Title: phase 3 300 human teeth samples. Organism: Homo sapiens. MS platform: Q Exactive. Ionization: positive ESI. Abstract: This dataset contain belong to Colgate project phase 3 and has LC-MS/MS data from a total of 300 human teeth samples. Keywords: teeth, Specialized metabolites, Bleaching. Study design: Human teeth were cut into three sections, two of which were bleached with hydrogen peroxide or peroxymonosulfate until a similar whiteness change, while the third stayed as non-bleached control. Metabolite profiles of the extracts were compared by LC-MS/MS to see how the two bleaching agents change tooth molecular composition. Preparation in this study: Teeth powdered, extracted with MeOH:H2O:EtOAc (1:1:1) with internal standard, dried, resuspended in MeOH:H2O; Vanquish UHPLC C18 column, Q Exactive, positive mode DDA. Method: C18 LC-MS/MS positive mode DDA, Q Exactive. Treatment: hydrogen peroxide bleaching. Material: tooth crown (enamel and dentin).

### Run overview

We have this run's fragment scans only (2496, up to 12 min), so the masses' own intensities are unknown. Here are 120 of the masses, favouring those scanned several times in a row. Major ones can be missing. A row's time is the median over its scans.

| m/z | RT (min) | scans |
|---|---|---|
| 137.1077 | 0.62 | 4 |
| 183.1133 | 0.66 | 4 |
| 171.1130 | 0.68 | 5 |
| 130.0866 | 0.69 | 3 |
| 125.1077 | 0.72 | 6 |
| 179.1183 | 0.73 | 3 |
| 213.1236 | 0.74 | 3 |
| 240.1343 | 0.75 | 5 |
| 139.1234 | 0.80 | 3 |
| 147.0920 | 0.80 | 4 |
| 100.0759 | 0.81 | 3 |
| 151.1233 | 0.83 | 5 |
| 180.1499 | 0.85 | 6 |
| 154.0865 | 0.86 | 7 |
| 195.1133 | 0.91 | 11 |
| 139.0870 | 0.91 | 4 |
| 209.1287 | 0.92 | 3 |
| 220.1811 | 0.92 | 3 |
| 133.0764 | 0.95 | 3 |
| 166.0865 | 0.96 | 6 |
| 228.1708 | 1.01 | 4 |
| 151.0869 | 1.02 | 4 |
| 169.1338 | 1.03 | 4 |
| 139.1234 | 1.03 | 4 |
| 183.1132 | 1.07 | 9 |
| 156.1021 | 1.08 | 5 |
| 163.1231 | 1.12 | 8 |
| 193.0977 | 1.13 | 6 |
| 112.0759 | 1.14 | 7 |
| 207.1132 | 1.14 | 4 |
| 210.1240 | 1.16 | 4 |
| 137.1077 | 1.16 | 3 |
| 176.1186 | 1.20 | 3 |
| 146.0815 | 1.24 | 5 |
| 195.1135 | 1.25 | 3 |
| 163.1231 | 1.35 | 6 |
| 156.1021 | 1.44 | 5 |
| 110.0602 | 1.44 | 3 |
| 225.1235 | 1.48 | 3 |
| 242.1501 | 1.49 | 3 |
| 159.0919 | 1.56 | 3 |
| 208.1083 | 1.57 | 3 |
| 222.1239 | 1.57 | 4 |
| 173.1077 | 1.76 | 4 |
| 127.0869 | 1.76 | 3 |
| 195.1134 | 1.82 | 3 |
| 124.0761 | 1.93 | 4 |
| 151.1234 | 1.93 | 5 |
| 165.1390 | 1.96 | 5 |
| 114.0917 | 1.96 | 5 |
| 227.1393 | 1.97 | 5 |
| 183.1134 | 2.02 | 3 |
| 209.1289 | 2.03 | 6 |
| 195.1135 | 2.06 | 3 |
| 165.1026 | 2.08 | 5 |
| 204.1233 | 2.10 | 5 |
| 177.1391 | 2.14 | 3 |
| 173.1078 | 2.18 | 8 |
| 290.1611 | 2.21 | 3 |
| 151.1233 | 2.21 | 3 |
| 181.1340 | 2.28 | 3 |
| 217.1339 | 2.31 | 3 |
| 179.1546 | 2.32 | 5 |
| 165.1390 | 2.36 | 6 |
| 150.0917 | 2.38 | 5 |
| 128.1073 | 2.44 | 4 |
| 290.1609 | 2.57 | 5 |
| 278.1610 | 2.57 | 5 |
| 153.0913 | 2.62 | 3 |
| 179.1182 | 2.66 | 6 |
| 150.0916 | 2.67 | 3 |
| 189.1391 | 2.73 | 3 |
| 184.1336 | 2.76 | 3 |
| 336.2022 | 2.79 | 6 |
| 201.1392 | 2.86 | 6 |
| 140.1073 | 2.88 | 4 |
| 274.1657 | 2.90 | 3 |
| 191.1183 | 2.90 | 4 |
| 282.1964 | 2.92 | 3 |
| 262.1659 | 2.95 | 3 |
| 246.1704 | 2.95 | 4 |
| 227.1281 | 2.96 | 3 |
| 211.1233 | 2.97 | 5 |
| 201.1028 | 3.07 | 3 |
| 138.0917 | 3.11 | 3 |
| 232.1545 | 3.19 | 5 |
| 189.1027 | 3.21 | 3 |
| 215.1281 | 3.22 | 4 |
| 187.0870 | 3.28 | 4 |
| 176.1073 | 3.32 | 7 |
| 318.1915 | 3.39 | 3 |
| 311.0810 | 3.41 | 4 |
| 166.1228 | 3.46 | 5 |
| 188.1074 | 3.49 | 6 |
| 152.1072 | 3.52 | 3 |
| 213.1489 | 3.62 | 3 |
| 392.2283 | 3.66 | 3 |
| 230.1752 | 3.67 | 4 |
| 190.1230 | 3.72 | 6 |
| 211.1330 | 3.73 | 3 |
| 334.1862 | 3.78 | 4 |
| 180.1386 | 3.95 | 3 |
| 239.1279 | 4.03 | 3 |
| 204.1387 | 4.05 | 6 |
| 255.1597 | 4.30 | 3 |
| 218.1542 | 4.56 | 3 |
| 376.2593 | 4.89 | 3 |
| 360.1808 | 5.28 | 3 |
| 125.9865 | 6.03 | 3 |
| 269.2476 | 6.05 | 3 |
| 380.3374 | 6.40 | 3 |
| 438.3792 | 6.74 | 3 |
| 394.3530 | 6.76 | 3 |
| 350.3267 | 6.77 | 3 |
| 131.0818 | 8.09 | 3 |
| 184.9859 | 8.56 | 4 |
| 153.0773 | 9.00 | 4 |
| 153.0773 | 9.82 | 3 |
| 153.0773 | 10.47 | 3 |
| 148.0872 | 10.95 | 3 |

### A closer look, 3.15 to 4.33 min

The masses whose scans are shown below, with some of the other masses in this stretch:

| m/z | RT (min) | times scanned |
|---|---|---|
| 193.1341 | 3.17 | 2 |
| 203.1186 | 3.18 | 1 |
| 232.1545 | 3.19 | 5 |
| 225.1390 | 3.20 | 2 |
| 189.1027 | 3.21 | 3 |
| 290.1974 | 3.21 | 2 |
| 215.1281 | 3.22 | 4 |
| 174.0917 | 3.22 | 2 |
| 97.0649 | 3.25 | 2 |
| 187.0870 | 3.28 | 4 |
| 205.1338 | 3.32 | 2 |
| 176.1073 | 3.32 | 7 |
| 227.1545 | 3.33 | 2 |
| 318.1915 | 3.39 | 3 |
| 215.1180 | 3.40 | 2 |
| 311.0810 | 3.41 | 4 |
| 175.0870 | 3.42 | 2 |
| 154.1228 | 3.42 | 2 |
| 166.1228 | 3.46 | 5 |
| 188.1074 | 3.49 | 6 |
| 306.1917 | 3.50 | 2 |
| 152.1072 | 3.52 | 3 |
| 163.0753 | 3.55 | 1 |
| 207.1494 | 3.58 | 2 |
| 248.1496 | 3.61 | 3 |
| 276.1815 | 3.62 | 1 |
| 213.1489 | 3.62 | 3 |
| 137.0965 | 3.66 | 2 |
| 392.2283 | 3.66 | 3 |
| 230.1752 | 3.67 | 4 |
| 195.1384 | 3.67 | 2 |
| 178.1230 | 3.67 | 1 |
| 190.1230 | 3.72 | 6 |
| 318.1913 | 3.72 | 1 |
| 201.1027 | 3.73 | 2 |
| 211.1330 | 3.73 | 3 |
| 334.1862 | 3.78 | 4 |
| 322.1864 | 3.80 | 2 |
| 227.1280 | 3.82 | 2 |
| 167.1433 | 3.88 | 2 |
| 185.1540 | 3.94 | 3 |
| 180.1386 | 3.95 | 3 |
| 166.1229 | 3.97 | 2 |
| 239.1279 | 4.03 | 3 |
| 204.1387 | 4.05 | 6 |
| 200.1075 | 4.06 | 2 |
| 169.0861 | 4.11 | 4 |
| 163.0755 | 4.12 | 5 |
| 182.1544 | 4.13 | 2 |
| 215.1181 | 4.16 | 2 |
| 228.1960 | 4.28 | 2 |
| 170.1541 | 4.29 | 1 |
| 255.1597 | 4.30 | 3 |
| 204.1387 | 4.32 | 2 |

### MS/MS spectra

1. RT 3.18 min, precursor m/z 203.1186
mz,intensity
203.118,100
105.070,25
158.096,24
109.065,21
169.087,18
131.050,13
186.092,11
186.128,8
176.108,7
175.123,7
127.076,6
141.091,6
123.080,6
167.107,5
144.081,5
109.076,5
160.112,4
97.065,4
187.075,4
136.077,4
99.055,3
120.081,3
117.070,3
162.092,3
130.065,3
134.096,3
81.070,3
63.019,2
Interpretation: Composition C12H15N2O+; not identified further. Estimated probability 0.92.
Fragment ions:
  203.118 = precursor
  186.092 = C12H12NO+ (loss of NH3)
  176.108 = C11H14NO+ (loss of HCN)
  175.123 = C11H15N2+ (loss of CO)
  162.092 = C10H12NO+ (loss of C2H3N)
  160.112 = C11H14N+ (loss of HNCO)
  158.096 = C11H12N+ (loss of CH3NO)
  144.081 = C10H10N+ (loss of C2H5NO)
  136.077 = C8H10NO+ (loss of C4H5N)
  134.096 = C9H12N+ (loss of C3H3NO)
  131.050 = C9H7O+ (loss of C3H8N2)
  130.065 = C9H8N+ (loss of C3H7NO)
  123.080 = C8H11O+ (loss of C4H4N2)
  120.081 = C8H10N+ (loss of C4H5NO)
  117.070 = C9H9+ (loss of C3H6N2O)
  109.076 = C6H9N2+ (loss of C6H6O)
  109.065 = C7H9O+ (loss of C5H6N2)
  105.070 = C8H9+ (loss of C4H6N2O)
  99.055 = C4H7N2O+
  97.065 = C6H9O+
  81.070 = C6H9+

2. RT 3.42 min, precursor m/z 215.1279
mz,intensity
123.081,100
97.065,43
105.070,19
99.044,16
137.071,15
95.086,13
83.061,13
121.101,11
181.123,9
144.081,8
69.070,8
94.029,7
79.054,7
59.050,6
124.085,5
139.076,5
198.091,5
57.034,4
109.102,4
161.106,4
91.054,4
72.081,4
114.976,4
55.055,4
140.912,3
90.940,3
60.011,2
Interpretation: Ranked ion formulas (unconfirmed): C11H19O4+ 0.60. If C11H19O4+: assigned product ions: 139.076 C8H11O2+, 123.081 C8H11O+, 121.101 C9H13+, 109.102 C8H13+, 105.070 C8H9+, 99.044 C5H7O2+, 97.065 C6H9O+, 95.086 C7H11+, 91.054 C7H7+, 79.054 C6H7+, 69.070 C5H9+, 59.050 C3H7O+, 57.034 C3H5O+.

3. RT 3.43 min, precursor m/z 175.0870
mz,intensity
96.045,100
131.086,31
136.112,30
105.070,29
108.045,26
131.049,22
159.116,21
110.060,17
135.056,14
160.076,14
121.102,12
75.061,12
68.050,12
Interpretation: Likely formula C10H10N2O ([M+H]+, ion C10H11N2O+). Estimated probability 0.75.
Structure candidates for C10H10N2O [M+H]+, most likely first:
  41% N-but-3-ynylpyridine-3-carboxamide, C#CCCNC(=O)c1cccnc1
  59% none of these
Fragment ions:
  135.056 = C7H7N2O+ (loss of C3H4)
  131.049 = C9H7O+ (loss of CH4N2)
  110.060 = C6H8NO+ (loss of C4H3N)
  108.045 = C6H6NO+ (loss of C4H5N)
  105.070 = C8H9+ (loss of C2H2N2O)
  96.045 = C5H6NO+ (loss of C5H5N)
  68.050 = C4H6N+

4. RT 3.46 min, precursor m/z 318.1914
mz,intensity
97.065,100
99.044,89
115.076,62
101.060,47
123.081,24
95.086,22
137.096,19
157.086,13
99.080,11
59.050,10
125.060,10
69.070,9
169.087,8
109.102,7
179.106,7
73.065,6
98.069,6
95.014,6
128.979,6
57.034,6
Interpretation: Likely formula C15H24O6 ([M+NH4]+, ion C15H28NO6+). Estimated probability 0.90.
Structure candidates for C15H24O6 [M+NH4]+, most likely first:
  11% CC=COC1C(C2COC(C)(C)O2)OC2OC(C)(C)OC21
  89% none of these
Fragment ions:
  169.087 = C9H13O3+
  157.086 = C8H13O3+
  137.096 = C9H13O+
  125.060 = C7H9O2+
  123.081 = C8H11O+
  115.076 = C6H11O2+
  109.102 = C8H13+
  101.060 = C5H9O2+
  99.080 = C6H11O+
  99.044 = C5H7O2+
  97.065 = C6H9O+
  95.086 = C7H11+
  95.014 = C5H3O2+
  73.065 = C4H9O+
  69.070 = C5H9+
  59.050 = C3H7O+
  57.034 = C3H5O+

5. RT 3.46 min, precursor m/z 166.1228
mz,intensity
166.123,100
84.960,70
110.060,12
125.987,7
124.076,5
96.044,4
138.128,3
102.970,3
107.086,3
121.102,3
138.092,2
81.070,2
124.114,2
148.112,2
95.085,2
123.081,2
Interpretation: Ion formula probably C10H16NO+.

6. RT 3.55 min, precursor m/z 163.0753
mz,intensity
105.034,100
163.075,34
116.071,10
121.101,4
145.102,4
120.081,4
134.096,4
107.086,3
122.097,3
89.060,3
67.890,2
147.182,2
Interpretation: Likely formula C10H10O2 ([M+H]+, ion C10H11O2+). A better scan would help confirm this. Estimated probability 0.80.
Structure candidates for C10H10O2 [M+H]+, most likely first:
  23% Allyl benzoate, C=CCOC(=O)c1ccccc1
  11% Benzoylacetone, CC(=O)CC(=O)c1ccccc1
  10% 1-(7-methoxycyclohepta-1,3,4,6-tetraen-1-yl)ethanone, COC1=CC=C=CC=C1C(C)=O
  56% none of these
Fragment ions:
  163.075 = precursor
  105.034 = C7H5O+ (loss of C3H6O)

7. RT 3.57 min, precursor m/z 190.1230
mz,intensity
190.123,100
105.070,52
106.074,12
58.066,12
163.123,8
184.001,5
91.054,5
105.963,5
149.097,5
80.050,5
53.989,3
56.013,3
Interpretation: Likely formula C12H15NO ([M+H]+, ion C12H16NO+). Estimated probability 0.70.
Fragment ions:
  190.123 = precursor
  149.097 = C10H13O+ (loss of C2H3N)
  105.070 = C8H9+ (loss of C4H7NO)
  91.054 = C7H7+ (loss of C5H9NO)
  80.050 = C5H6N+
  58.066 = C3H8N+
  56.013 = C2H2NO+

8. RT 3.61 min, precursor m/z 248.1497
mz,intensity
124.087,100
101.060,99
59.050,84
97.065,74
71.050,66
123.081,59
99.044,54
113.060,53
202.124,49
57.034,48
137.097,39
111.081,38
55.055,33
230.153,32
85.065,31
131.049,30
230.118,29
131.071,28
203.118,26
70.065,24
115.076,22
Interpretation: Ion formula probably C11H22NO5+. Estimated probability 0.67.
Fragment ions:
  137.097 = C9H13O+
  131.071 = C6H11O3+
  131.049 = C9H7O+
  123.081 = C8H11O+
  115.076 = C6H11O2+
  113.060 = C6H9O2+
  111.081 = C7H11O+
  101.060 = C5H9O2+
  99.044 = C5H7O2+
  97.065 = C6H9O+
  85.065 = C5H9O+
  71.050 = C4H7O+
  59.050 = C3H7O+
  57.034 = C3H5O+
  55.055 = C4H7+

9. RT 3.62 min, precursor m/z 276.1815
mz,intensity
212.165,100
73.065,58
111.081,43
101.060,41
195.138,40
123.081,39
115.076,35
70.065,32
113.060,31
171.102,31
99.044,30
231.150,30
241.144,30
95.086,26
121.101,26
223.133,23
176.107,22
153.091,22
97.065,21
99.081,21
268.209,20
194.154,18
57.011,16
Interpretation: Composition C13H26NO5+; not identified further. A better scan would help confirm this. Estimated probability 0.92.
Fragment ions:
  241.144 = C13H21O4+ (loss of H2O + NH3)
  223.133 = C13H19O3+ (loss of 2 H2O + NH3)
  212.165 = C12H22NO2+ (loss of CH2O2 + H2O)
  195.138 = C12H19O2+
  194.154 = C12H20NO+
  176.107 = C11H14NO+
  171.102 = C9H15O3+
  123.081 = C8H11O+
  121.101 = C9H13+
  115.076 = C6H11O2+
  113.060 = C6H9O2+
  111.081 = C7H11O+
  101.060 = C5H9O2+
  99.081 = C6H11O+
  99.044 = C5H7O2+
  97.065 = C6H9O+
  95.086 = C7H11+
  73.065 = C4H9O+

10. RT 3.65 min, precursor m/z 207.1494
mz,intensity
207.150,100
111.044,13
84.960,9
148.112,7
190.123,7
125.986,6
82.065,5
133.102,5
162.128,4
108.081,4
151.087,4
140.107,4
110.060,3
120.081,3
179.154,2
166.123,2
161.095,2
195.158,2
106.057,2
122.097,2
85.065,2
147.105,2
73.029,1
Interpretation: Composition C12H19N2O+; not identified further. Estimated probability 0.90.
Fragment ions:
  207.150 = precursor
  190.123 = C12H16NO+ (loss of NH3)
  179.154 = C11H19N2+ (loss of CO)
  166.123 = C10H16NO+ (loss of C2H3N)
  162.128 = C11H16N+ (loss of CH3NO)
  151.087 = C8H11N2O+ (loss of C4H8)
  148.112 = C10H14N+ (loss of C2H5NO)
  147.105 = C10H13N+•
  140.107 = C8H14NO+ (loss of C4H5N)
  133.102 = C10H13+ (loss of C2H6N2O)
  122.097 = C8H12N+ (loss of C4H7NO)
  120.081 = C8H10N+ (loss of C4H9NO)
  110.060 = C6H8NO+ (loss of C6H11N)
  108.081 = C7H10N+ (loss of C5H9NO)
  85.065 = C5H9O+
  82.065 = C5H8N+

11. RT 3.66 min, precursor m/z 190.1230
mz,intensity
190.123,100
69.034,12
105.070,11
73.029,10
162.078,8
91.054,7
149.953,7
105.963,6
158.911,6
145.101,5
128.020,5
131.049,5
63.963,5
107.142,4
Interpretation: Composition C12H16NO+; not identified further.

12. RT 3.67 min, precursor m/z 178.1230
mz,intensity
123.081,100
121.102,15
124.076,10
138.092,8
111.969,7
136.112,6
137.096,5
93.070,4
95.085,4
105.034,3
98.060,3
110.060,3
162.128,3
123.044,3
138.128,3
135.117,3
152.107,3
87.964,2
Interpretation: Likely formula C11H15NO ([M+H]+, ion C11H16NO+). Estimated probability 0.75.
Fragment ions:
  138.092 = C8H12NO+ (loss of C3H4)
  137.096 = C9H13O+ (loss of C2H3N)
  136.112 = C9H14N+ (loss of C2H2O)
  124.076 = C7H10NO+ (loss of C4H6)
  123.081 = C8H11O+ (loss of C3H5N)
  121.102 = C9H13+ (loss of C2H3NO)

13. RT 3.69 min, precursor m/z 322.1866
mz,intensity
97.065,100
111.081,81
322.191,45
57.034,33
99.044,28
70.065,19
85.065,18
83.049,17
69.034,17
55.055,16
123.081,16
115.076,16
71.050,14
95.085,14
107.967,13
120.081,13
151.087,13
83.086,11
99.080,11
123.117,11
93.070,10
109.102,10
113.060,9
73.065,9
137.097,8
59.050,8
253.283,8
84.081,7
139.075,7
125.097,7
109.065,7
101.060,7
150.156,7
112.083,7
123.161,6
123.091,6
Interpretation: Likely formula C14H24O7 ([M+NH4]+, ion C14H28NO7+). Estimated probability 0.82.
Fragment ions:
  139.075 = C8H11O2+
  137.097 = C9H13O+
  125.097 = C8H13O+
  123.117 = C9H15+
  123.081 = C8H11O+
  115.076 = C6H11O2+
  113.060 = C6H9O2+
  111.081 = C7H11O+
  109.102 = C8H13+
  109.065 = C7H9O+
  101.060 = C5H9O2+
  99.080 = C6H11O+
  99.044 = C5H7O2+
  97.065 = C6H9O+
  95.085 = C7H11+
  93.070 = C7H9+
  85.065 = C5H9O+
  83.086 = C6H11+
  83.049 = C5H7O+
  73.065 = C4H9O+
  71.050 = C4H7O+
  69.034 = C4H5O+
  59.050 = C3H7O+
  57.034 = C3H5O+
  55.055 = C4H7+

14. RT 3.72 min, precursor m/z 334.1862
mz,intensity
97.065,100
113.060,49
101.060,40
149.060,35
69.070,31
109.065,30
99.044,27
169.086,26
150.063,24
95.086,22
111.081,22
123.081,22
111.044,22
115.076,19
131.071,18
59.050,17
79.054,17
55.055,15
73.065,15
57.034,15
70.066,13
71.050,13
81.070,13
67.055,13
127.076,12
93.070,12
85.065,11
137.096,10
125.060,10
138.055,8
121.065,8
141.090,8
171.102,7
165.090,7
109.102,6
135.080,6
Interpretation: Likely formula C15H24O7 ([M+NH4]+, ion C15H28NO7+). Estimated probability 0.90.
Structure candidates for C15H24O7 [M+NH4]+, most likely first:
  11% CC1(C)OCC(C2OC(C)(C)OC2C2OC(C)(C)OC2=O)O1
  89% none of these
Fragment ions:
  171.102 = C9H15O3+
  169.086 = C9H13O3+
  149.060 = C9H9O2+
  141.090 = C8H13O2+
  137.096 = C9H13O+
  135.080 = C9H11O+
  131.071 = C6H11O3+
  127.076 = C7H11O2+
  125.060 = C7H9O2+
  123.081 = C8H11O+
  121.065 = C8H9O+
  115.076 = C6H11O2+
  113.060 = C6H9O2+
  111.081 = C7H11O+
  111.044 = C6H7O2+
  109.102 = C8H13+
  109.065 = C7H9O+
  101.060 = C5H9O2+
  99.044 = C5H7O2+
  97.065 = C6H9O+
  95.086 = C7H11+
  93.070 = C7H9+
  85.065 = C5H9O+
  81.070 = C6H9+
  79.054 = C6H7+
  73.065 = C4H9O+
  71.050 = C4H7O+
  69.070 = C5H9+
  67.055 = C5H7+
  59.050 = C3H7O+
  57.034 = C3H5O+
  55.055 = C4H7+

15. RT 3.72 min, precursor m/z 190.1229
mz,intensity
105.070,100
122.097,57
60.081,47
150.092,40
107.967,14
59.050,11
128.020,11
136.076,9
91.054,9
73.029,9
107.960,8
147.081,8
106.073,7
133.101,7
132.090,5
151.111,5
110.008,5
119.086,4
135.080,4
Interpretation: Likely formula C12H15NO ([M+H]+, ion C12H16NO+). Estimated probability 0.78.
Fragment ions:
  151.111 = C10H15O+ (loss of C2HN)
  150.092 = C9H12NO+ (loss of C3H4)
  147.081 = C10H11O+ (loss of C2H5N)
  136.076 = C8H10NO+ (loss of C4H6)
  135.080 = C9H11O+ (loss of C3H5N)
  133.101 = C10H13+ (loss of C2H3NO)
  122.097 = C8H12N+ (loss of C4H4O)
  119.086 = C9H11+ (loss of C3H5NO)
  105.070 = C8H9+ (loss of C4H7NO)
  91.054 = C7H7+ (loss of C5H9NO)
  60.081 = C3H10N+
  59.050 = C3H7O+

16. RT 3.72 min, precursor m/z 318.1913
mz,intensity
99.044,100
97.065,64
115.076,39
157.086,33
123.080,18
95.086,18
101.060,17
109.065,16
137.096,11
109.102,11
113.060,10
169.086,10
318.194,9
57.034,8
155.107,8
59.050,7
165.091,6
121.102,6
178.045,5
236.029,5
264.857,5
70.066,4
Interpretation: Likely formula C15H24O6 ([M+NH4]+, ion C15H28NO6+). Estimated probability 0.89.
Structure candidates for C15H24O6 [M+NH4]+, most likely first:
  11% CC=COC1C(C2COC(C)(C)O2)OC2OC(C)(C)OC21
  89% none of these
Fragment ions:
  318.194 = precursor
  169.086 = C9H13O3+
  165.091 = C10H13O2+
  157.086 = C8H13O3+
  155.107 = C9H15O2+
  137.096 = C9H13O+
  123.080 = C8H11O+
  121.102 = C9H13+
  115.076 = C6H11O2+
  113.060 = C6H9O2+
  109.102 = C8H13+
  109.065 = C7H9O+
  101.060 = C5H9O2+
  99.044 = C5H7O2+
  97.065 = C6H9O+
  95.086 = C7H11+
  59.050 = C3H7O+
  57.034 = C3H5O+

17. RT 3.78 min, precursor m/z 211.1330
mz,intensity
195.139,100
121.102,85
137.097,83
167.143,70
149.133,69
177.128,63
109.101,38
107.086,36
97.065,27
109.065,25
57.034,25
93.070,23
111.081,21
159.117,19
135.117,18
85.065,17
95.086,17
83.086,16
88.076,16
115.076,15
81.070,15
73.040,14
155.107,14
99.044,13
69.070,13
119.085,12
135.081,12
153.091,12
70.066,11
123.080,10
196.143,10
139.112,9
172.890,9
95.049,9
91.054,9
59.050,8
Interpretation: Losses from the precursor: CO2 to 167.143. Low-mass fragments fit 159.117 C12H15+, 155.107 C9H15O2+, 149.133 C11H17+, 139.112 C9H15O+, 137.097 C9H13O+, 135.117 C10H15+, 135.081 C9H11O+, 121.102 C9H13+, 119.085 C9H11+, 115.076 C6H11O2+, 111.081 C7H11O+, 109.101 C8H13+, 109.065 C7H9O+, 107.086 C8H11+, 99.044 C5H7O2+, 97.065 C6H9O+, 95.086 C7H11+, 95.049 C6H7O+, 93.070 C7H9+, 91.054 C7H7+, 88.076 C4H10NO+, 85.065 C5H9O+, 83.086 C6H11+, 81.070 C6H9+, 69.070 C5H9+, 59.050 C3H7O+, 57.034 C3H5O+.

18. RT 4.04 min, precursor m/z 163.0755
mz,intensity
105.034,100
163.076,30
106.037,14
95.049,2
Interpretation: Composition C10H11O2+; not identified further. May be an in-source fragment. Estimated probability 1.00.
Fragment ions:
  163.076 = precursor
  105.034 = C7H5O+ (loss of C3H6O)

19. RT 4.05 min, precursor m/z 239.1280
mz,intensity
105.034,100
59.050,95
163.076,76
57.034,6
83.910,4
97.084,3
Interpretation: Likely formula C13H18O4 ([M+H]+, ion C13H19O4+). Estimated probability 0.98.
Structure candidates for C13H18O4 [M+H]+, most likely first:
  14% 2-[2-(2-methoxyethoxy)ethoxy]-1-phenylethanone, COCCOCCOCC(=O)c1ccccc1
  9% 1-(2-hydroxypropoxy)propan-2-yl benzoate, CC(O)COCC(C)OC(=O)c1ccccc1
  77% none of these
Fragment ions:
  163.076 = C10H11O2+ (loss of C3H8O2)
  105.034 = C7H5O+
  59.050 = C3H7O+
  57.034 = C3H5O+

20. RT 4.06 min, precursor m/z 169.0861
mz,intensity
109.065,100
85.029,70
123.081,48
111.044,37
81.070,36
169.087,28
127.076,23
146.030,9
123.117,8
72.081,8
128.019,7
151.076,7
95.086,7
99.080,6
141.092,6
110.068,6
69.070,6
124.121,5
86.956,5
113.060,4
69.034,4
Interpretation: Composition C9H13O3+; not identified further. Estimated probability 1.00.
Fragment ions:
  169.087 = precursor
  151.076 = C9H11O2+ (loss of H2O)
  141.092 = C8H13O2+ (loss of CO)
  127.076 = C7H11O2+ (loss of C2H2O)
  123.081 = C8H11O+ (loss of CH2O2)
  113.060 = C6H9O2+ (loss of C3H4O)
  111.044 = C6H7O2+ (loss of C3H6O)
  109.065 = C7H9O+ (loss of C2H4O2)
  99.080 = C6H11O+ (loss of C3H2O2)
  95.086 = C7H11+ (loss of C2H2O3)
  85.029 = C4H5O2+ (loss of C5H8O)
  81.070 = C6H9+ (loss of C3H4O3)
  69.070 = C5H9+

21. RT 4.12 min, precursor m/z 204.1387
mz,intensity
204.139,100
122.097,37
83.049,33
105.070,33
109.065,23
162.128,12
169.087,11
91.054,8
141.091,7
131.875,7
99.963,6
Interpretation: Likely formula C13H17NO ([M+H]+, ion C13H18NO+). Estimated probability 0.79.
Fragment ions:
  204.139 = precursor
  162.128 = C11H16N+ (loss of C2H2O)
  122.097 = C8H12N+ (loss of C5H6O)
  109.065 = C7H9O+ (loss of C6H9N)
  105.070 = C8H9+ (loss of C5H9NO)
  91.054 = C7H7+
  83.049 = C5H7O+

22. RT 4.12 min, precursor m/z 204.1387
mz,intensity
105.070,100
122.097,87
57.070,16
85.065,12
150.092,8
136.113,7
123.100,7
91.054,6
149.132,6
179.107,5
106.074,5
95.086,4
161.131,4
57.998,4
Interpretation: Composition C13H18NO+; not identified further. Estimated probability 0.99.
Fragment ions:
  150.092 = C9H12NO+ (loss of C4H6)
  149.132 = C11H17+ (loss of C2HNO)
  136.113 = C9H14N+ (loss of C4H4O)
  122.097 = C8H12N+ (loss of C5H6O)
  105.070 = C8H9+ (loss of C5H9NO)
  95.086 = C7H11+
  91.054 = C7H7+
  85.065 = C5H9O+
  57.070 = C4H9+

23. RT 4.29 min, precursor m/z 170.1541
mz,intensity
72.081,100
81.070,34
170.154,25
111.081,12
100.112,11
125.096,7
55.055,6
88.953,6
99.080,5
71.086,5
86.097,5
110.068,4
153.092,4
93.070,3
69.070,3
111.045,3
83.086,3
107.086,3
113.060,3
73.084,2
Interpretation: Composition C10H20NO+; not identified further. Estimated probability 1.00.
Fragment ions:
  170.154 = precursor
  125.096 = C8H13O+ (loss of C2H7N)
  111.081 = C7H11O+ (loss of C3H9N)
  100.112 = C6H14N+ (loss of C4H6O)
  99.080 = C6H11O+ (loss of C4H9N)
  86.097 = C5H12N+ (loss of C5H8O)
  81.070 = C6H9+ (loss of C4H11NO)
  72.081 = C4H10N+ (loss of C6H10O)
  71.086 = C5H11+ (loss of C5H9NO)
  55.055 = C4H7+

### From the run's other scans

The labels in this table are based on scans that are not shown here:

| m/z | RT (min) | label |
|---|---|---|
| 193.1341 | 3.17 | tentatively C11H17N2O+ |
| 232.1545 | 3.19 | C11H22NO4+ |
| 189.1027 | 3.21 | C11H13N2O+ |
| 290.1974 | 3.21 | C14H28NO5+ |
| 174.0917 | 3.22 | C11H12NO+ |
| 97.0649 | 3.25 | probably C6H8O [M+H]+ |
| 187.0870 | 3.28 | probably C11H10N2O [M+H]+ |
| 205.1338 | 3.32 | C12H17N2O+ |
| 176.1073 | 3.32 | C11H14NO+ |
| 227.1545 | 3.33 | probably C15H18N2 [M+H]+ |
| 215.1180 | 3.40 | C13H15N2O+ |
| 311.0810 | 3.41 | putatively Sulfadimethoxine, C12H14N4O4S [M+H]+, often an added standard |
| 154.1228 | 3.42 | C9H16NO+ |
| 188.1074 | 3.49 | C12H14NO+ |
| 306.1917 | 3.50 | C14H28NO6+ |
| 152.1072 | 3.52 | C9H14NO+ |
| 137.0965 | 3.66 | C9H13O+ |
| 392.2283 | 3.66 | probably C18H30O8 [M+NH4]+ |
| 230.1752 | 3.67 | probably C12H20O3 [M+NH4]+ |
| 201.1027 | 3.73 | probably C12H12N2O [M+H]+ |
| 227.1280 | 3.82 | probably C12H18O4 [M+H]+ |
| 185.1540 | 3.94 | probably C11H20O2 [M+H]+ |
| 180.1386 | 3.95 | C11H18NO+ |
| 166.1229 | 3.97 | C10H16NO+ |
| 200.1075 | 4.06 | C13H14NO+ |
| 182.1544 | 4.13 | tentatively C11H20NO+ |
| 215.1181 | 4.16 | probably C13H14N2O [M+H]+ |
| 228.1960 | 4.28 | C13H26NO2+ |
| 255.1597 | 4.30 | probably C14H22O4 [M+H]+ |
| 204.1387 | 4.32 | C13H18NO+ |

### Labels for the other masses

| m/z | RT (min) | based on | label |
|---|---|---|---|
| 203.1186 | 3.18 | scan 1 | C12H15N2O+ |
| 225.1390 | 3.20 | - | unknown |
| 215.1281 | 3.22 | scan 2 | unknown |
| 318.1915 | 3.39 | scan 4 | probably C15H24O6 [M+NH4]+ |
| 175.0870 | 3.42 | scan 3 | probably C10H10N2O [M+H]+ |
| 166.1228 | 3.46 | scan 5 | tentatively C10H16NO+ |
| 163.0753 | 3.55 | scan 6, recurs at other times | probably C10H10O2 [M+H]+ (perhaps background, or a peak's tail) |
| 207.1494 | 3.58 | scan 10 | C12H19N2O+ |
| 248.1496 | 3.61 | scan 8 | tentatively C11H22NO5+ |
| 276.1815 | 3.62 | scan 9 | probably C13H26NO5+ |
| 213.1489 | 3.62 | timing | probably [M+H]+ of the molecule that gives 230.1752 (C12H20O3) |
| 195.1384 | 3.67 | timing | probably [M+H-H2O]+ of the molecule that gives 230.1752 (C12H20O3) |
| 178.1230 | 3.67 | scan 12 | probably C11H15NO [M+H]+ |
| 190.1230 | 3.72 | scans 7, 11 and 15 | probably C12H15NO [M+H]+ |
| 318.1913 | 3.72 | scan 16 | probably C15H24O6 [M+NH4]+ |
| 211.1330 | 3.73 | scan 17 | unknown |
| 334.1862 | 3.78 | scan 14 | probably C15H24O7 [M+NH4]+ |
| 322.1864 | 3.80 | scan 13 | probably C14H24O7 [M+NH4]+ |
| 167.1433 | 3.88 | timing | probably [M+H-H2O]+ of the molecule that gives 185.1540 (C11H20O2) |
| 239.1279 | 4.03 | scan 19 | probably C13H18O4 [M+H]+ |
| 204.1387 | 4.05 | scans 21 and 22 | probably C13H17NO [M+H]+ |
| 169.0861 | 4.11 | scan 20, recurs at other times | C9H13O3+ (perhaps background, or a peak's tail) |
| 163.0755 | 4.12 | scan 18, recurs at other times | C10H11O2+ (perhaps background, or a peak's tail) |
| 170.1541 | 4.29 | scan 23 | C10H20NO+ |

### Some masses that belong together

- At 3.67 min, 3 masses probably come from one molecule, C12H20O3: 230.1752 [M+NH4]+, 213.1489 [M+H]+ and 195.1384 [M+H-H2O]+.
- At 3.94 min, 2 masses probably come from one molecule, C11H20O2: 185.1540 [M+H]+ and 167.1433 [M+H-H2O]+.